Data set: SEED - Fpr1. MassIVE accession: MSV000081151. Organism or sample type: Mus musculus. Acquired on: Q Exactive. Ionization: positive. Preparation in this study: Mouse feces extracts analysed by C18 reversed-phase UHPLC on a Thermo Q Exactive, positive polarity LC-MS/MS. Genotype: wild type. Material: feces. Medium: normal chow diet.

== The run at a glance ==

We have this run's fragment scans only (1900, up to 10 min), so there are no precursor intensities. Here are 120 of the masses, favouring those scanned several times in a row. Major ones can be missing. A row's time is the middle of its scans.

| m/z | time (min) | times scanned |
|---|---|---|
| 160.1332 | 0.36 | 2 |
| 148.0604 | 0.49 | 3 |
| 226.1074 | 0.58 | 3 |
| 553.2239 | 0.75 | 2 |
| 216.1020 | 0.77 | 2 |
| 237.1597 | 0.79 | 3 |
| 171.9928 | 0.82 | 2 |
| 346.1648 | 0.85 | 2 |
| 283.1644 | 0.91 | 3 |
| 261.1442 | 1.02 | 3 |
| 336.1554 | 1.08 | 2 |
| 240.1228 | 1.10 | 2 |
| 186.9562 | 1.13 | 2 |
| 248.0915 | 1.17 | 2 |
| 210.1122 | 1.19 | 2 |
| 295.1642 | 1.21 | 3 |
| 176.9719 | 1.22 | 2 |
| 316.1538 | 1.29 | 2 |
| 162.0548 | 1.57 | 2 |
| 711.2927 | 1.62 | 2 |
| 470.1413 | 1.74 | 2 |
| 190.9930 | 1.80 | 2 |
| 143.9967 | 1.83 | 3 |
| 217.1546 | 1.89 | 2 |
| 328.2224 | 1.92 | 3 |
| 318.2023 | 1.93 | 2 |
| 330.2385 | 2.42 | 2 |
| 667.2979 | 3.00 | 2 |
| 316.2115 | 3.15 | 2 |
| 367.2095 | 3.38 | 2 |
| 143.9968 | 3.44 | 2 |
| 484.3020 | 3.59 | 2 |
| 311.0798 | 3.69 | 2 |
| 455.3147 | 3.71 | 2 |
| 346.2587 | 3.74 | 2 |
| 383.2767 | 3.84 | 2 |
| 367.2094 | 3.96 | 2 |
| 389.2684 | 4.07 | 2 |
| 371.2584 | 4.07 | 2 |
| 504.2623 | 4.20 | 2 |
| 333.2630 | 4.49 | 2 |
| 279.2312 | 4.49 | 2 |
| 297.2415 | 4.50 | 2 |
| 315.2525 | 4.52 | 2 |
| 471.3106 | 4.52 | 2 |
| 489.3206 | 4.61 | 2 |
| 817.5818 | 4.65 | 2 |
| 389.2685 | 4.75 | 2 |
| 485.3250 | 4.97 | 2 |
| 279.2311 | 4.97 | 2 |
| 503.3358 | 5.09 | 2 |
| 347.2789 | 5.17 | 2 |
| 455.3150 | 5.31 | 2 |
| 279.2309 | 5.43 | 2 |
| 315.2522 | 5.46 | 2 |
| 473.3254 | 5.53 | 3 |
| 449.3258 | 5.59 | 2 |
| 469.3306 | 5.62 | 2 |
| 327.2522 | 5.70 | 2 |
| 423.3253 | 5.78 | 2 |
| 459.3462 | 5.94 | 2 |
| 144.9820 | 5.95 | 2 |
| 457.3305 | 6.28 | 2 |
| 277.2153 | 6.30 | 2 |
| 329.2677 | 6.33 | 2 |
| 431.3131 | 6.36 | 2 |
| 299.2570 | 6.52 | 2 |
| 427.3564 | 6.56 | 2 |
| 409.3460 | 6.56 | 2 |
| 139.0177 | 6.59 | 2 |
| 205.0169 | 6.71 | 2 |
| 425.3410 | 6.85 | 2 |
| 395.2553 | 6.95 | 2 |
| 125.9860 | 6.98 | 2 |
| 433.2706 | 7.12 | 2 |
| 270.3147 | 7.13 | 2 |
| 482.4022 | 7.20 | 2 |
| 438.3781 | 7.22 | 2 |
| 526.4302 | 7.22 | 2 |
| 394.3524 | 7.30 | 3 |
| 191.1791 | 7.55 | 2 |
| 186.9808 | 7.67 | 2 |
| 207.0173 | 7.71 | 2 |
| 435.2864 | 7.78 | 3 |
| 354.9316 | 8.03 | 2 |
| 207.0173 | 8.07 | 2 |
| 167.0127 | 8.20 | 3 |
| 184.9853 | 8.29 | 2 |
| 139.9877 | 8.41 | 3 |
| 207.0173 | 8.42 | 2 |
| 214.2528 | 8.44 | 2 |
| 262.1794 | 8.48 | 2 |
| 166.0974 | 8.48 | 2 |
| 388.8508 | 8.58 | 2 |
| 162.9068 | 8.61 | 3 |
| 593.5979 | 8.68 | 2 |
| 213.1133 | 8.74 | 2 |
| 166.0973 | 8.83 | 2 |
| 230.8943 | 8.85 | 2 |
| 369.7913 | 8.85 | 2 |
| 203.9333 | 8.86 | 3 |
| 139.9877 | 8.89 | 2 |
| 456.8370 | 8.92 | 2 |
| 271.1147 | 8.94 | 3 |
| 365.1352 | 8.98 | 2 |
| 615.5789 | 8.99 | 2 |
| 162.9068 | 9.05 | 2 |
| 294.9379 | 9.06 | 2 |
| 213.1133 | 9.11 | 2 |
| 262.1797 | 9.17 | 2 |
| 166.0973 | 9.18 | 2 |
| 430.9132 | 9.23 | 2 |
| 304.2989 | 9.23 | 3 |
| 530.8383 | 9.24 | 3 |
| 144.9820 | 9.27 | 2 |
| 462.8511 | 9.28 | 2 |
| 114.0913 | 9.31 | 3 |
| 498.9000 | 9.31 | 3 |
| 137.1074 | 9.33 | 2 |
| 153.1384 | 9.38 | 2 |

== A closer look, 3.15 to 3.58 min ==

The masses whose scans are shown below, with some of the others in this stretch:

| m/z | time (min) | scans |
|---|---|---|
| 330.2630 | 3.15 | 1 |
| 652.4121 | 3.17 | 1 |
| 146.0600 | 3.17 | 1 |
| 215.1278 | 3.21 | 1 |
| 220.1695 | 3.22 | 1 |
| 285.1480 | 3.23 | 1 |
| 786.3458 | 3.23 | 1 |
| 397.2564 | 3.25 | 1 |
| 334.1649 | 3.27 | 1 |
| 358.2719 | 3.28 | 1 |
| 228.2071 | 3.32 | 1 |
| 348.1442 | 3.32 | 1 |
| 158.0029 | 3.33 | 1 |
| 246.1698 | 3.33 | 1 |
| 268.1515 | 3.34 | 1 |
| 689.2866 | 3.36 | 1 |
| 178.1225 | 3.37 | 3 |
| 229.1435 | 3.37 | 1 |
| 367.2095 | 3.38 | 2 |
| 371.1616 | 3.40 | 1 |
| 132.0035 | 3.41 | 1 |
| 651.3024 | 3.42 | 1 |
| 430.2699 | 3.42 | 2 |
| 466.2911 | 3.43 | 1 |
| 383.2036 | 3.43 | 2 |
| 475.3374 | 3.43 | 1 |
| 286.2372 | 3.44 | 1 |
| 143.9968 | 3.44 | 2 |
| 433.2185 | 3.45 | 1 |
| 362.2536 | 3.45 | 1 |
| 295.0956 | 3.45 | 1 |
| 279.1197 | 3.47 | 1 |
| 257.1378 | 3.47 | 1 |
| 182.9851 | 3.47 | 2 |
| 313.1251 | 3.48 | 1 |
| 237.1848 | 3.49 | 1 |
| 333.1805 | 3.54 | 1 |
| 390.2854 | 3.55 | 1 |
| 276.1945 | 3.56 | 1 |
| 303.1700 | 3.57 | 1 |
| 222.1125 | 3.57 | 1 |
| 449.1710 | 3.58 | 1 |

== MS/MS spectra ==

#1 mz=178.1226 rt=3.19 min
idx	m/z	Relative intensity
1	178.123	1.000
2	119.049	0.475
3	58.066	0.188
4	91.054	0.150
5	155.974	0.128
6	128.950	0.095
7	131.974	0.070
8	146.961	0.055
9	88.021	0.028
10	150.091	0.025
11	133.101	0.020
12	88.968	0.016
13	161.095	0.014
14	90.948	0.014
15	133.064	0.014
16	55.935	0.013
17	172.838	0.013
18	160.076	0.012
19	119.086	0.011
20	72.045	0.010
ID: Ion formula C11H16NO+; adduct and structure open.
Assigned peaks:
  58.066: C3H8N+
  91.054: C7H7+ (loss of C4H9NO)
  119.049: C8H7O+ (loss of C3H9N)
  133.101: C10H13+ (loss of CH3NO)
  150.091: C9H12NO+ (loss of C2H4)
  178.123: precursor
Chance of each structure for C11H16NO [M]+:
  (2-formylphenyl)methyl-trimethylazanium, C[N+](C)(C)Cc1ccccc1C=O 0.28
  trimethyl(phenacyl)azanium, C[N+](C)(C)CC(=O)c1ccccc1 0.17
  (3-formylphenyl)methyl-trimethylazanium, C[N+](C)(C)Cc1cccc(C=O)c1 0.11
  (4-formylphenyl)methyl-trimethylazanium, C[N+](C)(C)Cc1ccc(C=O)cc1 0.07
  none of these 0.37

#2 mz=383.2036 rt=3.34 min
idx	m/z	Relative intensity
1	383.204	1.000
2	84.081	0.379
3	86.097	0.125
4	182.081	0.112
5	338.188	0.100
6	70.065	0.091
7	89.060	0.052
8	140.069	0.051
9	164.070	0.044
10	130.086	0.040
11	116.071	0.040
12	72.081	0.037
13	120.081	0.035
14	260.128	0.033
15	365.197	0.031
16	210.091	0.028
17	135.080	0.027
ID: Fragments with one fitting formula: 120.081 C8H10N+, 116.071 C5H10NO2+, 89.060 C4H9O2+, 86.097 C5H12N+, 84.081 C5H10N+, 72.081 C4H10N+, 70.065 C4H8N+. Commonly read as 86.097 (leucine or isoleucine immonium), 84.081 (lysine or pipecolate immonium), 70.065 (proline immonium), though other structures fit.

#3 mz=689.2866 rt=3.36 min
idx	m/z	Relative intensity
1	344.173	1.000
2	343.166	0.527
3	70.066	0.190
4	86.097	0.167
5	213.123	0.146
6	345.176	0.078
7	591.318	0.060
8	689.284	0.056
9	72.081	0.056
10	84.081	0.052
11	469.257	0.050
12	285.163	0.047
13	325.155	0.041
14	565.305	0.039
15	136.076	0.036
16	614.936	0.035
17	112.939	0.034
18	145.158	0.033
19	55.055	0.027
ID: Fragments with one fitting formula: 86.097 C5H12N+, 84.081 C5H10N+, 72.081 C4H10N+, 70.066 C4H8N+. Commonly read as 86.097 (leucine or isoleucine immonium), 70.066 (proline immonium), though other structures fit.

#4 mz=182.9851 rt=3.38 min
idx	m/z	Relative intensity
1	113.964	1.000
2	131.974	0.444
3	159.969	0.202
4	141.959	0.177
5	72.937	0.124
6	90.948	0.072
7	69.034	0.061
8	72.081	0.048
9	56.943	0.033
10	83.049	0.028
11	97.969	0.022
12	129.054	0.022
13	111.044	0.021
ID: Likely inorganic or metal-containing ion.

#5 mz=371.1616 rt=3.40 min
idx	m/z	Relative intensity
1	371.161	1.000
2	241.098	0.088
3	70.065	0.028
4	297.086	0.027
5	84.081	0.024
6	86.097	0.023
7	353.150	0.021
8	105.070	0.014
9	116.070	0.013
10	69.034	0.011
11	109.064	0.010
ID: Tentative formulas, best first: C20H23N2O5+ 0.24. Fragments with one fitting formula: 116.070 C5H10NO2+, 105.070 C8H9+, 86.097 C5H12N+, 84.081 C5H10N+, 70.065 C4H8N+, 69.034 C4H5O+. Commonly read as 86.097 (leucine or isoleucine immonium), 84.081 (lysine or pipecolate immonium), 70.065 (proline immonium), though other structures fit.

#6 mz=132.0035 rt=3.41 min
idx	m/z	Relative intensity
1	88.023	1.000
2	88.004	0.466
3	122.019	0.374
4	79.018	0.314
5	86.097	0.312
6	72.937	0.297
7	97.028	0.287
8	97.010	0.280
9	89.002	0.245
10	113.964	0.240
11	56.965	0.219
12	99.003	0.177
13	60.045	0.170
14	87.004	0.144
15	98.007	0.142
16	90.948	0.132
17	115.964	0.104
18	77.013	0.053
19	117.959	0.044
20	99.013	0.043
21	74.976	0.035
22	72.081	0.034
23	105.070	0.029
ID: Unknown.

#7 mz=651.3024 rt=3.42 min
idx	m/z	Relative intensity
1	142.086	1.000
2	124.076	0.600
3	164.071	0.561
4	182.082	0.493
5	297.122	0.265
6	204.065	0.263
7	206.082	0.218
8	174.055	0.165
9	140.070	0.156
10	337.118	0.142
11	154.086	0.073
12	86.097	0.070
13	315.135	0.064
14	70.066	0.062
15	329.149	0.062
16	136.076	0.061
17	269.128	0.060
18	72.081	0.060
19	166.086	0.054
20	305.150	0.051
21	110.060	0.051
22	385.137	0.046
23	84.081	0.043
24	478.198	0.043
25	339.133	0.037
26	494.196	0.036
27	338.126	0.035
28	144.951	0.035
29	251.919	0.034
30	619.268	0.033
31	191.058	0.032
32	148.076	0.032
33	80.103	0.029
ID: Likely formula C34H42N4O9 ([M+H]+, ion C34H43N4O9+). A better scan would help confirm this.
Assigned peaks:
  70.066: C4H8N+
  72.081: C4H10N+
  84.081: C5H10N+
  86.097: C5H12N+
  110.060: C6H8NO+
  124.076: C7H10NO+
  136.076: C8H10NO+
  140.070: C7H10NO2+
  142.086: C7H12NO2+
  154.086: C8H12NO2+
  164.071: C9H10NO2+
  166.086: C9H12NO2+
  174.055: C10H8NO2+
  182.082: C9H12NO3+
  204.065: C11H10NO3+
  206.082: C11H12NO3+
  269.128: C16H17N2O2+
  297.122: C17H17N2O3+
  305.150: C16H21N2O4+
  315.135: C17H19N2O4+
  329.149: C18H21N2O4+
  337.118: C19H17N2O4+

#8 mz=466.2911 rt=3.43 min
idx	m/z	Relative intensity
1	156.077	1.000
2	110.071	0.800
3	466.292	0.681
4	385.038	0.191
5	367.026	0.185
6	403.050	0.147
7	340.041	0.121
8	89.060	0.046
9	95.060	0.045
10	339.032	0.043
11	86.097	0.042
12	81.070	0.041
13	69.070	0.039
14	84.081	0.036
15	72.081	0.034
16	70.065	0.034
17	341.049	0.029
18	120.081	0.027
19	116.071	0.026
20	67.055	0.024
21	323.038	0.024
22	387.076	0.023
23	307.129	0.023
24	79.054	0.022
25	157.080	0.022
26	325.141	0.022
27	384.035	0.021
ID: Likely formula C24H39N3O6 ([M+H]+, ion C24H40N3O6+).
Assigned peaks:
  81.070: C6H9+
  86.097: C5H12N+
  95.060: C5H7N2+
  110.071: C5H8N3+
  156.077: C6H10N3O2+
  466.292: precursor

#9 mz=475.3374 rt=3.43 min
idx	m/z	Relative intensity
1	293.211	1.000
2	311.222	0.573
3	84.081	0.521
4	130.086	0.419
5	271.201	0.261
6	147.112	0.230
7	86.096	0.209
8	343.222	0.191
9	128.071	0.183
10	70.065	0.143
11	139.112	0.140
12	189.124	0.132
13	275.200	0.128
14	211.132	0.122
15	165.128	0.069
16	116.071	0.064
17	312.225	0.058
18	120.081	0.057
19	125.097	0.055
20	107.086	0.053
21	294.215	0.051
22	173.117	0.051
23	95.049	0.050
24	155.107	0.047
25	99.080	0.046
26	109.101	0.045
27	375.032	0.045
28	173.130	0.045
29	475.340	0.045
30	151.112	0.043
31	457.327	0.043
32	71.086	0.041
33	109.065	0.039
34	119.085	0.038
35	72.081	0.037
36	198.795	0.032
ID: Tentative composition C24H47N2O7+.
Assigned peaks:
  70.065: C4H8N+
  71.086: C5H11+
  84.081: C5H10N+
  86.096: C5H12N+
  95.049: C6H7O+
  99.080: C6H11O+
  107.086: C8H11+
  109.101: C8H13+
  116.071: C5H10NO2+
  120.081: C8H10N+
  125.097: C8H13O+
  128.071: C6H10NO2+
  130.086: C6H12NO2+
  139.112: C9H15O+
  147.112: C6H15N2O2+
  151.112: C10H15O+
  155.107: C9H15O2+
  165.128: C11H17O+
  173.117: C9H17O3+
  189.124: C8H17N2O3+
  211.132: C12H19O3+
  271.201: C14H27N2O3+
  311.222: C18H31O4+
  343.222: C17H31N2O5+
  457.327: C24H45N2O6+ (loss of H2O)
  475.340: precursor

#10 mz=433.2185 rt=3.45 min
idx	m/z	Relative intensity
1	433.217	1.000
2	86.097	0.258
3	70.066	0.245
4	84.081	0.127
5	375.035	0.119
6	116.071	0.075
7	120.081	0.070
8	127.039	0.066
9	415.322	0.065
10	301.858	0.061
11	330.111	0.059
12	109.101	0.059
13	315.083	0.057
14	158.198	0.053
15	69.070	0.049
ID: Fragments with one fitting formula: 120.081 C8H10N+, 116.071 C5H10NO2+, 109.101 C8H13+, 86.097 C5H12N+, 84.081 C5H10N+, 70.066 C4H8N+, 69.070 C5H9+. Commonly read as 120.081 (phenylalanine immonium), 86.097 (leucine or isoleucine immonium), 84.081 (lysine or pipecolate immonium), though other structures fit.

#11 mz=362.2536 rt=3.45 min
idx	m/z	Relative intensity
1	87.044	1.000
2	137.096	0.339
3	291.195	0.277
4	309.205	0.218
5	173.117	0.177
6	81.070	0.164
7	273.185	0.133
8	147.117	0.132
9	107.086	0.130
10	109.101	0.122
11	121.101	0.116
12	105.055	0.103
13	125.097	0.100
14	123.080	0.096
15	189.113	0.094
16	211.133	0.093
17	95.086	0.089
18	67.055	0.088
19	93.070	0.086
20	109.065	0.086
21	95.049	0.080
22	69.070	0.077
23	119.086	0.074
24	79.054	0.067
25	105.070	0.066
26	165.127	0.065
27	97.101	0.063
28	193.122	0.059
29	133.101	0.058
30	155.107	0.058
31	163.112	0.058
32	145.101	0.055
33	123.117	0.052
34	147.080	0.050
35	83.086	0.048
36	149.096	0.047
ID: Likely formula C18H32O6 ([M+NH4]+, ion C18H36NO6+).
Assigned peaks:
  67.055: C5H7+
  69.070: C5H9+
  79.054: C6H7+
  81.070: C6H9+
  83.086: C6H11+
  87.044: C4H7O2+
  93.070: C7H9+
  95.049: C6H7O+
  95.086: C7H11+
  97.101: C7H13+
  105.055: C4H9O3+
  105.070: C8H9+
  107.086: C8H11+
  109.065: C7H9O+
  109.101: C8H13+
  119.086: C9H11+
  121.101: C9H13+
  123.080: C8H11O+
  123.117: C9H15+
  125.097: C8H13O+
  133.101: C10H13+
  137.096: C9H13O+
  145.101: C11H13+
  147.080: C10H11O+
  147.117: C11H15+
  149.096: C10H13O+
  155.107: C9H15O2+
  163.112: C11H15O+
  165.127: C11H17O+
  173.117: C9H17O3+
  189.113: C9H17O4+
  193.122: C12H17O2+
  273.185: C18H25O2+
  291.195: C18H27O3+
  309.205: C18H29O4+ (loss of 2 H2O + NH3)
Chance of each structure for C18H32O6 [M+NH4]+:
  delta14-10-PhytoF, CCC(O)C=CC1OC(C(O)CCCCCCCC(=O)O)CC1O 0.13
  delta14-9-PhytoF, CCC(O)C=CC(O)C1CC(O)C(CCCCCCCC(=O)O)O1 0.09
  delta10-13-PhytoF, CCC1OC(C(O)C=CC(O)CCCCCCCC(=O)O)CC1O 0.04
  FA 18:2+4O, CCC(O)C1CC(O)C(C=CC(O)CCCCCCCC(=O)O)O1 0.04
  none of these 0.70

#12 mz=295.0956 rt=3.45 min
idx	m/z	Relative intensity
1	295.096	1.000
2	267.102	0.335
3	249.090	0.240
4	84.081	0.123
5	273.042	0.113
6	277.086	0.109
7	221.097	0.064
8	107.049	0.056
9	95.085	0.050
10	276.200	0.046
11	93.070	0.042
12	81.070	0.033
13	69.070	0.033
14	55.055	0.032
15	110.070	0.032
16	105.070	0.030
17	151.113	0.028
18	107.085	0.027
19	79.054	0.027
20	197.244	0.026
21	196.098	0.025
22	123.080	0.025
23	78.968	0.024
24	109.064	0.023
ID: Tentative formulas, best first: C10H19N2O6S+ 0.21. Precursor loses H2O to 277.086, CO to 267.102, CH2O2 to 249.090, C2H2O3 to 221.097. Fragments with one fitting formula: 107.085 C8H11+, 105.070 C8H9+, 95.085 C7H11+, 93.070 C7H9+, 84.081 C5H10N+, 81.070 C6H9+, 79.054 C6H7+, 69.070 C5H9+, 55.055 C4H7+. Commonly read as 84.081 (lysine or pipecolate immonium), though other structures fit.

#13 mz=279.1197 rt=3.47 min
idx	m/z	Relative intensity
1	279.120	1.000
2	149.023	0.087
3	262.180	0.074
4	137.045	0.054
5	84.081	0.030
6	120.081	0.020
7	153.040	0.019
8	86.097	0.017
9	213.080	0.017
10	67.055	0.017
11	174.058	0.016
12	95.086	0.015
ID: Fragments with one fitting formula: 95.086 C7H11+, 86.097 C5H12N+, 84.081 C5H10N+, 67.055 C5H7+. Commonly read as 86.097 (leucine or isoleucine immonium), 84.081 (lysine or pipecolate immonium), though other structures fit.

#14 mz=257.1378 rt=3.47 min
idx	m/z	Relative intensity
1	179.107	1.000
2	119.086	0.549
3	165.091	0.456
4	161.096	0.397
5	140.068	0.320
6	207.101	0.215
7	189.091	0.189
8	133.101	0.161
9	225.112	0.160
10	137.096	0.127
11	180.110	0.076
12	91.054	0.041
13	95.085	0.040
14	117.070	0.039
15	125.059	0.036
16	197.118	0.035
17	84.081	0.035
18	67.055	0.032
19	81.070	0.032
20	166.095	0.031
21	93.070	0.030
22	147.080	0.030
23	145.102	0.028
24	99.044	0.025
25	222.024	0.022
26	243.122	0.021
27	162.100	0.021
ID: Likely formula C13H20O5 ([M+H]+, ion C13H21O5+).
Assigned peaks:
  91.054: C7H7+
  95.085: C7H11+
  119.086: C9H11+
  133.101: C10H13+
  137.096: C9H13O+
  161.096: C11H13O+
  165.091: C10H13O2+ (loss of C3H8O3)
  179.107: C11H15O2+ (loss of C2H6O3)
  189.091: C12H13O2+
  207.101: C12H15O3+
  225.112: C12H17O4+ (loss of CH4O)

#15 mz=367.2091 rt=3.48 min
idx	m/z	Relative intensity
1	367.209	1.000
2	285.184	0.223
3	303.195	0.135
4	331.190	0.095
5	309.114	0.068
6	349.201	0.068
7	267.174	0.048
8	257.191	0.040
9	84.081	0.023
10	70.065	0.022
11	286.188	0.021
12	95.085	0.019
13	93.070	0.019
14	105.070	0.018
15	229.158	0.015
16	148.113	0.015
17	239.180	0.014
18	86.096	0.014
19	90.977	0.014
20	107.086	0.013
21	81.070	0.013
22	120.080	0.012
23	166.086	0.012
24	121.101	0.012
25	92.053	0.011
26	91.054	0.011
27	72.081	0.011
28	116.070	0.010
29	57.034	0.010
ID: Elutes with scan 11, and together they fit one molecule, C18H32O6, as [M+NH4]+ there and [M+Na]+ here. From this scan alone: Fragments with one fitting formula: 148.113 C10H14N+, 121.101 C9H13+, 120.080 C8H10N+, 107.086 C8H11+, 105.070 C8H9+, 95.085 C7H11+, 93.070 C7H9+, 86.096 C5H12N+, 84.081 C5H10N+, 81.070 C6H9+, 70.065 C4H8N+.

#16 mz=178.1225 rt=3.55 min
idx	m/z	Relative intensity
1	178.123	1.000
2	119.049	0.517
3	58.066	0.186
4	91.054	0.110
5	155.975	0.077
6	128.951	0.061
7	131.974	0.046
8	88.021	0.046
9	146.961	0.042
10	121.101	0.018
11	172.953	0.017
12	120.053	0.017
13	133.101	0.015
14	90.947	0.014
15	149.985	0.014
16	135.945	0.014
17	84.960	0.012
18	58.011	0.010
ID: Ion formula C11H16NO+; adduct and structure open.
Assigned peaks:
  58.066: C3H8N+
  91.054: C7H7+ (loss of C4H9NO)
  119.049: C8H7O+ (loss of C3H9N)
  178.123: precursor
Chance of each structure for C11H16NO [M]+:
  (2-formylphenyl)methyl-trimethylazanium, C[N+](C)(C)Cc1ccccc1C=O 0.28
  trimethyl(phenacyl)azanium, C[N+](C)(C)CC(=O)c1ccccc1 0.17
  (3-formylphenyl)methyl-trimethylazanium, C[N+](C)(C)Cc1cccc(C=O)c1 0.11
  (4-formylphenyl)methyl-trimethylazanium, C[N+](C)(C)Cc1ccc(C=O)cc1 0.07
  none of these 0.37

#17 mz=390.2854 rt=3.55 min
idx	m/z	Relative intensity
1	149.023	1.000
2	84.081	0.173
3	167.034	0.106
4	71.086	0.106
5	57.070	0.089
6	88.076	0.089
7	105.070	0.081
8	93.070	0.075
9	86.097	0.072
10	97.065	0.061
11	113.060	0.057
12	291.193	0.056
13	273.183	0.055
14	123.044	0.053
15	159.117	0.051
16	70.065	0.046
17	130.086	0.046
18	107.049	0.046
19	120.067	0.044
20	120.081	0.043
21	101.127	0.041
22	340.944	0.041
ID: Ion formula C20H40NO6+; adduct and structure open. This ion alone may not settle the call.
Assigned peaks:
  57.070: C4H9+
  70.065: C4H8N+
  71.086: C5H11+
  84.081: C5H10N+
  86.097: C5H12N+
  88.076: C4H10NO+
  93.070: C7H9+
  97.065: C6H9O+
  105.070: C8H9+
  107.049: C7H7O+
  113.060: C6H9O2+
  120.081: C8H10N+
  123.044: C7H7O2+
  130.086: C6H12NO2+
  149.023: C8H5O3+
  159.117: C12H15+
  167.034: C8H7O4+

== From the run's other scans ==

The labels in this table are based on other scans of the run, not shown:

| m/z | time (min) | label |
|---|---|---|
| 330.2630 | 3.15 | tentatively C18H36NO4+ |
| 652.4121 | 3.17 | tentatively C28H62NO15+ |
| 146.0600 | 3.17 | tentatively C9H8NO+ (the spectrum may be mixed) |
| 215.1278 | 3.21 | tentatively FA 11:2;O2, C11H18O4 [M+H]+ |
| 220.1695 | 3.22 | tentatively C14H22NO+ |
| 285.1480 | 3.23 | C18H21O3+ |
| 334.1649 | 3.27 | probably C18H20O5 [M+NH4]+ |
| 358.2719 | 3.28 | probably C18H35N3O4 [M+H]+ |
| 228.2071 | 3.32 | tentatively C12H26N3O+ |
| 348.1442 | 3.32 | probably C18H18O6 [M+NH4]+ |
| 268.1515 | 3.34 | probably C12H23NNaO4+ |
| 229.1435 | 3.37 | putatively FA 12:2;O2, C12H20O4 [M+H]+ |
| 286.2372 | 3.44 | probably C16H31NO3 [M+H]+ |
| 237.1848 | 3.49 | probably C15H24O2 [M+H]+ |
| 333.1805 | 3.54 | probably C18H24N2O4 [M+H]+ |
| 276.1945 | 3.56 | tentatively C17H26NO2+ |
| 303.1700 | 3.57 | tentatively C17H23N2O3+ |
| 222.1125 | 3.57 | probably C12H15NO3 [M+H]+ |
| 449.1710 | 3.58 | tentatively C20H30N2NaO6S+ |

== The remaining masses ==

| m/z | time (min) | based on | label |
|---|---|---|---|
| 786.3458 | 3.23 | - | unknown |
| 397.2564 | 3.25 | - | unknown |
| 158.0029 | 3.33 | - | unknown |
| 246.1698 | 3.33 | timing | probably [M+NH4]+ of the molecule that gives 229.1435 (putatively FA 12:2;O2) |
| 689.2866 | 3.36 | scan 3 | unknown |
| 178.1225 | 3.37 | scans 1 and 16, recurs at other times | C11H16NO+ (perhaps background, or a peak's tail) |
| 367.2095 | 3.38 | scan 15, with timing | probably [M+Na]+ of the molecule that gives 362.2536 (C18H32O6) |
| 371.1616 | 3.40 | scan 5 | unknown |
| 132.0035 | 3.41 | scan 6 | unknown |
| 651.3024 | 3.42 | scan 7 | probably C34H42N4O9 [M+H]+ |
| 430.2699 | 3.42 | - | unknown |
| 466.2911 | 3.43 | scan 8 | probably C24H39N3O6 [M+H]+ |
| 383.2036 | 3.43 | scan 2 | unknown |
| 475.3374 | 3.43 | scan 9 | tentatively C24H47N2O7+ |
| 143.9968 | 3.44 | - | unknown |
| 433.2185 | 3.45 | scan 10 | unknown |
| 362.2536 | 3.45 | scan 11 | probably C18H32O6 [M+NH4]+ |
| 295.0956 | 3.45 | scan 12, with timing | probably [M+K]+ of the molecule that gives 257.1378 (C13H20O5) |
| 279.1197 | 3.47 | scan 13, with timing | probably [M+Na]+ of the molecule that gives 257.1378 (C13H20O5) |
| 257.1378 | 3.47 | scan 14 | probably C13H20O5 [M+H]+ |
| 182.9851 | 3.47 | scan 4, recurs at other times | probably an inorganic or metal-containing ion (perhaps background, or a peak's tail) |
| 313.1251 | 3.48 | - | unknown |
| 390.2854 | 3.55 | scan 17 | probably C20H40NO6+ |

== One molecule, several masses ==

- At 3.37 min, 2 masses probably come from one molecule, putatively FA 12:2;O2 (C12H20O4): 229.1435 [M+H]+ and 246.1698 [M+NH4]+.
- At 3.45 min, 2 masses probably come from one molecule, C18H32O6: 362.2536 [M+NH4]+ and 367.2095 [M+Na]+.
- At 3.47 min, 3 masses probably come from one molecule, C13H20O5: 257.1378 [M+H]+, 279.1197 [M+Na]+ and 295.0956 [M+K]+.